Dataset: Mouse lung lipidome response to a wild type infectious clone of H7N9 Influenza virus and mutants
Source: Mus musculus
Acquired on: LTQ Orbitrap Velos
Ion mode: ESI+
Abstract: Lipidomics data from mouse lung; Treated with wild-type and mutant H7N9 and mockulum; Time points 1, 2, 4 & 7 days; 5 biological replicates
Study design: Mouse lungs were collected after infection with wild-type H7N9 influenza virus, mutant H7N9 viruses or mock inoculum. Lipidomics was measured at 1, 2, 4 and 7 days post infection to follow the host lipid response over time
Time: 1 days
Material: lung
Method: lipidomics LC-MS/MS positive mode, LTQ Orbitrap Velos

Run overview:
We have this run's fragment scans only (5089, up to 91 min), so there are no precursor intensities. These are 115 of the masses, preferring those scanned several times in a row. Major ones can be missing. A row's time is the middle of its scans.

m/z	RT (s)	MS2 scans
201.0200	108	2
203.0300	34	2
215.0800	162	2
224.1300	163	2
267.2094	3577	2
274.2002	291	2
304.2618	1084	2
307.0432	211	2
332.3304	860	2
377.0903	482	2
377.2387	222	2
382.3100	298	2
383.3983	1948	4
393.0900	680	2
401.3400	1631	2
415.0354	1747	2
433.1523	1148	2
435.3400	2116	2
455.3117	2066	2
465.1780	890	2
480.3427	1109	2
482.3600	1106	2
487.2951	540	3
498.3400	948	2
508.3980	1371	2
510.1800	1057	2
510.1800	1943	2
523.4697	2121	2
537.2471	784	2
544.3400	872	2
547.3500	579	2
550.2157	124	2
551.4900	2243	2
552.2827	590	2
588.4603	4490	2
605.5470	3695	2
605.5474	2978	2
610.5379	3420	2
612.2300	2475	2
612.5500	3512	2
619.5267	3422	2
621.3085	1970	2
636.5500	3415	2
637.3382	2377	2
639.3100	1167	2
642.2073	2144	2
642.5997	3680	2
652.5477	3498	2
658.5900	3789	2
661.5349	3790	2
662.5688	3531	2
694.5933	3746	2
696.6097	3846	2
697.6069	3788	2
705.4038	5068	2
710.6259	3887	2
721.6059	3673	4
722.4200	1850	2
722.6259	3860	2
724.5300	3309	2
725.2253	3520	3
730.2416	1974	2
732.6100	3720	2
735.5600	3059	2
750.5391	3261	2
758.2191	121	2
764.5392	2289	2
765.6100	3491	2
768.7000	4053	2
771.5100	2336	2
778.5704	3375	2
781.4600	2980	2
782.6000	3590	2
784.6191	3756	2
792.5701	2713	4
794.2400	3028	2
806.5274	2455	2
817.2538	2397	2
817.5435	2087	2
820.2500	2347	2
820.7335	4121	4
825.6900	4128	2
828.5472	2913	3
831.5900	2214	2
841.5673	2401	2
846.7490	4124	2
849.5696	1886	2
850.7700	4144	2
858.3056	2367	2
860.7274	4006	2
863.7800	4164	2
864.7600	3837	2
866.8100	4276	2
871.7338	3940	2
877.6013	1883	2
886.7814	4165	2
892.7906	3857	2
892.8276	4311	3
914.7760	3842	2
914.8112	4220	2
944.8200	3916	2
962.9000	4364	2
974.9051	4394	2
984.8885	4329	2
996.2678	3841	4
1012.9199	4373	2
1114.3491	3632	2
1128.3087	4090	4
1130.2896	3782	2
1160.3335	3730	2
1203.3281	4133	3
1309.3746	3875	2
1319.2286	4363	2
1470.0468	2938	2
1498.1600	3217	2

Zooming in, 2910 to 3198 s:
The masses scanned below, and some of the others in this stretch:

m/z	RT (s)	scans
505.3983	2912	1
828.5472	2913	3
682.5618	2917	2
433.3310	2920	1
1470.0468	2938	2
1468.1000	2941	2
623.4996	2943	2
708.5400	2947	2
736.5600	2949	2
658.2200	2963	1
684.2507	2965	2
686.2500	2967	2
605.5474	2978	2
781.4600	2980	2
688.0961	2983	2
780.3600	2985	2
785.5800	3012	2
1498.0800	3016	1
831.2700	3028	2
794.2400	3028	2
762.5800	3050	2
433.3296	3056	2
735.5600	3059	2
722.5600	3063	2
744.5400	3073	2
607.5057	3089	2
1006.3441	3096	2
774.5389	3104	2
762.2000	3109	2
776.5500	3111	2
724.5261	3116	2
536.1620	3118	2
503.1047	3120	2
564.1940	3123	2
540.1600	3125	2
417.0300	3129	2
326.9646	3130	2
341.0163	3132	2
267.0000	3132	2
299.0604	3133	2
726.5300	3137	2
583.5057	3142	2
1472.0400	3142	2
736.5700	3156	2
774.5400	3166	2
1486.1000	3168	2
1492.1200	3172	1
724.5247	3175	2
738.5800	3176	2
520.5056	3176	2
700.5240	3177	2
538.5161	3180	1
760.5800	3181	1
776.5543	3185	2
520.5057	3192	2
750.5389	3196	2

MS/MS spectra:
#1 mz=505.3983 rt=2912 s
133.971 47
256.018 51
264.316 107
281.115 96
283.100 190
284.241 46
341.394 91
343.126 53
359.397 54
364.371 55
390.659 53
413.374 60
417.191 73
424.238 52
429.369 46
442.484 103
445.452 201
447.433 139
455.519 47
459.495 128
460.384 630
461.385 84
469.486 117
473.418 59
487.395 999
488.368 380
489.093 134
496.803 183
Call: Assigned product ions: 429.369 C24H49N2O4+, 413.374 C24H49N2O3+. Tentative composition C30H53N2O4+.

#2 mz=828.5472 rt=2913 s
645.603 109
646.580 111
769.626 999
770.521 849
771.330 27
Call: Ion formula C46H80NNaO8P+; adduct and structure open. Likely class: Glycerophospholipids. A better scan would help confirm this.

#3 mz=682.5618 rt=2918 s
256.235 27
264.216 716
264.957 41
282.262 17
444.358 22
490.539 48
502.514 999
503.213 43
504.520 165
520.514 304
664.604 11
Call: Likely inorganic or metal-containing ion.

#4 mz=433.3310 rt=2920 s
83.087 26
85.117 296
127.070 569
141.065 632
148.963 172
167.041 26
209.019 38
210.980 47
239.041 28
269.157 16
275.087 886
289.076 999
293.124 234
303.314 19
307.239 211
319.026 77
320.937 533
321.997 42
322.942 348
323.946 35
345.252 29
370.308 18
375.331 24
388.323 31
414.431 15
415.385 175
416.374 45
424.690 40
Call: Tentative composition C27H45O4+. A better scan would help confirm this. Much of the strong signal is not assigned to this ion.

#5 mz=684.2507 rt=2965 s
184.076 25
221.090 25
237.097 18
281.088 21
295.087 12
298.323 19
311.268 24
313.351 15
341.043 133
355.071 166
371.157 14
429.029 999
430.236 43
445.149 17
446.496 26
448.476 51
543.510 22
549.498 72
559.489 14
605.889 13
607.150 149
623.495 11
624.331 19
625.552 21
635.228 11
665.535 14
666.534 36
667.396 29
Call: Likely siloxane background ion. A better scan would help confirm this.

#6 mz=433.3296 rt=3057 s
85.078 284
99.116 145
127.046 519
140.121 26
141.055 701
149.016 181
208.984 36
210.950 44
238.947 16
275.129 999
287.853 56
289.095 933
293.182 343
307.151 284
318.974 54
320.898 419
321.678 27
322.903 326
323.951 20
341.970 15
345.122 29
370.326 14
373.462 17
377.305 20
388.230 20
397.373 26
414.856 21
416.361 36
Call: Fragments: 141.055 C7H9O3+, 99.116 C7H15+. Tentative composition C27H45O4+. Much of the strong signal is not assigned to this ion.

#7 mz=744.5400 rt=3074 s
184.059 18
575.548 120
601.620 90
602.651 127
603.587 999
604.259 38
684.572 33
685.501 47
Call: Tentative composition C41H77NO8P+. The selected precursor is its M+2 isotope peak.

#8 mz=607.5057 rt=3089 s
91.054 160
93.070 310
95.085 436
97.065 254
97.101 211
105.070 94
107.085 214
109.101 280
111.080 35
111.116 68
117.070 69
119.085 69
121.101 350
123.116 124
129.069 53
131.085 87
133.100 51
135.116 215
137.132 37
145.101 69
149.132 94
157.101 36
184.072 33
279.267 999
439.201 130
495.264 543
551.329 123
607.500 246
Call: Tentative composition C41H67O3+.

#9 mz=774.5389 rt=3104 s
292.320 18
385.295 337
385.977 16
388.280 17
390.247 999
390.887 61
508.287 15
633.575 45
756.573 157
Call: Tentative composition C45H77NO7P+.

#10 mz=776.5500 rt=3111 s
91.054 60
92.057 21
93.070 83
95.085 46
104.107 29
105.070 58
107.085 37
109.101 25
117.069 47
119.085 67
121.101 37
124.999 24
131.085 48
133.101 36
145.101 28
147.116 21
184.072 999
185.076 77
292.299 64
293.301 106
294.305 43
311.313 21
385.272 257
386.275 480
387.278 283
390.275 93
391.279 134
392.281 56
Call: By mass alone: 119.085 C9H11+, 105.070 C8H9+, 93.070 C7H9+, 91.054 C7H7+.

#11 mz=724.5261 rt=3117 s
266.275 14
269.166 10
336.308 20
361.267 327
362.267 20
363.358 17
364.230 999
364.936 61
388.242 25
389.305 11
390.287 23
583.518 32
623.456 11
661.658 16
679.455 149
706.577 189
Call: Ion formula C41H75NO7P+; adduct and structure open. Likely class: Glycerophospholipids. A better scan would help confirm this.

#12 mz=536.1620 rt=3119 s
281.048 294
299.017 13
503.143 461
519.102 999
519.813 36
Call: Likely siloxane background ion. A better scan would help confirm this.

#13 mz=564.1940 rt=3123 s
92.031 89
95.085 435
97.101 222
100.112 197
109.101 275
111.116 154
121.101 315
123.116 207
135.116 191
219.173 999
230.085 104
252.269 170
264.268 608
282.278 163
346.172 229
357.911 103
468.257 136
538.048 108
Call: Tentative formulas, best first: C25H36NNaO10P+ 0.18. By mass alone: 121.101 C9H13+, 109.101 C8H13+, 100.112 C6H14N+, 97.101 C7H13+, 95.085 C7H11+.

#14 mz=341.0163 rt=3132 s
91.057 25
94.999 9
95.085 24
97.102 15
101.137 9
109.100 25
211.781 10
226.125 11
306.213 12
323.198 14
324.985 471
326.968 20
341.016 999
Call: Tentative formulas, best first: C14H14ClN2O2S2+ 0.77. Top candidate: [M+H]+ of C14H13ClN2O2S2. By mass alone: 109.100 C8H13+, 95.085 C7H11+.

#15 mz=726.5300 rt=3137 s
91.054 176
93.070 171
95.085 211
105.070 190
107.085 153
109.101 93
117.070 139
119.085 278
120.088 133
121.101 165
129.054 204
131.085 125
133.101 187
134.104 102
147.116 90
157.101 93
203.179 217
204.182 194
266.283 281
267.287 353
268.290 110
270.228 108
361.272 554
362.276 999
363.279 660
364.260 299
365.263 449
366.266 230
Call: Tentative composition C41H75NO7P+. The selected precursor is its M+2 isotope peak.

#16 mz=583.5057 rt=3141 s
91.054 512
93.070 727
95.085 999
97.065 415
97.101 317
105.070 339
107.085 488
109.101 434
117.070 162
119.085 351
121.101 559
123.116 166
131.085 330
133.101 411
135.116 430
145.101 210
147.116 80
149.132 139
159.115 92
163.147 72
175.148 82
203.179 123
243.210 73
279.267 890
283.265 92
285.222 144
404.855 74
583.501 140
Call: Tentative composition C39H67O3+.

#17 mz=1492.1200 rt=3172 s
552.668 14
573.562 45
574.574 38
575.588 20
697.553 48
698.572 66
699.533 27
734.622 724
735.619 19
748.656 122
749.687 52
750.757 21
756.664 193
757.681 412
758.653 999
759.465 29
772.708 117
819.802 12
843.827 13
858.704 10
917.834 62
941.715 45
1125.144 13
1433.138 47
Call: Tentative composition C82H161N2O16P2+. Another ion of the same compound would help confirm this. Much of the strong signal is not assigned to this ion.

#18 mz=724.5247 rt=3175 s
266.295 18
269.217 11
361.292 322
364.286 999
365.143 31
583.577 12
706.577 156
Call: Ion formula C41H75NO7P+; adduct and structure open. A better scan would help confirm this.

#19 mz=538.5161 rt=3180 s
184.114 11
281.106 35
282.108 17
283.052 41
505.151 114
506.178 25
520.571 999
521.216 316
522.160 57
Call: Tentative composition C34H68NO3+. Much of the strong signal is not assigned to this ion.

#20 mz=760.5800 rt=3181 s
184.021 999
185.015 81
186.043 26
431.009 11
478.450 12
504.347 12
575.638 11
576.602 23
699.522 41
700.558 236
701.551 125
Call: Ion formula C42H83NO8P+; adduct and structure open. Another ion of the same compound would help confirm this.

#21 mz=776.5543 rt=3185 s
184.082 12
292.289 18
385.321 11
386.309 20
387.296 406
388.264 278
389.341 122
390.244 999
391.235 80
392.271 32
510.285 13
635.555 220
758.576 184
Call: Ion formula C45H79NO7P+; adduct and structure open. A better scan would help confirm this.

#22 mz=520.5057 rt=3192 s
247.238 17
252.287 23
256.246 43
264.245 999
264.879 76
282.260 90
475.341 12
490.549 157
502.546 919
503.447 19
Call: Ion formula C34H66NO2+; adduct and structure open. A better scan would help confirm this. Much of the strong signal is not assigned to this ion.

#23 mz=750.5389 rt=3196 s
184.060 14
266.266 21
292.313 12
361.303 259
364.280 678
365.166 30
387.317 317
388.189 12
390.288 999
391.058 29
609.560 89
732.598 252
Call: Tentative composition C43H77NO7P+. A better scan would help confirm this.

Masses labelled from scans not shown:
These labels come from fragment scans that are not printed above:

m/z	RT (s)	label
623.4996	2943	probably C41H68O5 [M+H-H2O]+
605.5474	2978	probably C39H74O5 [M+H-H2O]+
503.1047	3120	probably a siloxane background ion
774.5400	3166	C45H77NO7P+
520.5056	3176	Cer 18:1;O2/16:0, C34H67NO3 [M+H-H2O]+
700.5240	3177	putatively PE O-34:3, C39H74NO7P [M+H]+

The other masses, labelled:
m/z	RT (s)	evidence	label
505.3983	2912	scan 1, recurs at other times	tentatively C30H53N2O4+ (perhaps background, or a peak's tail)
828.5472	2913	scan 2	probably C46H80NNaO8P+
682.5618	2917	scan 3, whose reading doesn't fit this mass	unknown
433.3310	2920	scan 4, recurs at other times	tentatively C27H45O4+ (the spectrum may be mixed) (perhaps background, or a peak's tail)
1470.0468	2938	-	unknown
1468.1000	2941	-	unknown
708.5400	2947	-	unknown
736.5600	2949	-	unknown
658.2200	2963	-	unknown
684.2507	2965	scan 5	probably a siloxane background ion
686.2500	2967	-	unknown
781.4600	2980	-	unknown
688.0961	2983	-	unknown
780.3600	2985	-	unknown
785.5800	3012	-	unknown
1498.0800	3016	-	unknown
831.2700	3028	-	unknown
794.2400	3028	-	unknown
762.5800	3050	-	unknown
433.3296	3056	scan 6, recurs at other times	tentatively C27H45O4+ (the spectrum may be mixed) (perhaps background, or a peak's tail)
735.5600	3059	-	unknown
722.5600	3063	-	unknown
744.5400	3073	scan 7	perhaps an isotope peak of C41H77NO8P+
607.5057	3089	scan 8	tentatively C41H67O3+
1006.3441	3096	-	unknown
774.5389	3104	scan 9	tentatively C45H77NO7P+
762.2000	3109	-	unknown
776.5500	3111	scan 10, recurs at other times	unknown (perhaps background, or a peak's tail)
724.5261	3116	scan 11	probably C41H75NO7P+
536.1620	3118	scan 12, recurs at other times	probably a siloxane background ion (perhaps background, or a peak's tail)
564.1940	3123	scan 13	unknown
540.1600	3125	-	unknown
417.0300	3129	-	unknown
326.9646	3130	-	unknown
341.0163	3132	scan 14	unknown
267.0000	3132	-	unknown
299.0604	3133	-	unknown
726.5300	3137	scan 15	perhaps an isotope peak of C41H75NO7P+
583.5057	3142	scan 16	tentatively C39H67O3+
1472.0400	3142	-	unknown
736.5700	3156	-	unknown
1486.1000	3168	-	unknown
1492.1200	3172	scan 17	tentatively C82H161N2O16P2+ (the spectrum may be mixed)
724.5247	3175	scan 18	probably C41H75NO7P+
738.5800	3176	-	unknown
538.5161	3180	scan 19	tentatively C34H68NO3+ (the spectrum may be mixed)
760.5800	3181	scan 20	probably C42H83NO8P+
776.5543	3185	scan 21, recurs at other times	probably C45H79NO7P+ (perhaps background, or a peak's tail)
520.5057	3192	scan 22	probably C34H66NO2+ (the spectrum may be mixed)
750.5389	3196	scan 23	tentatively C43H77NO7P+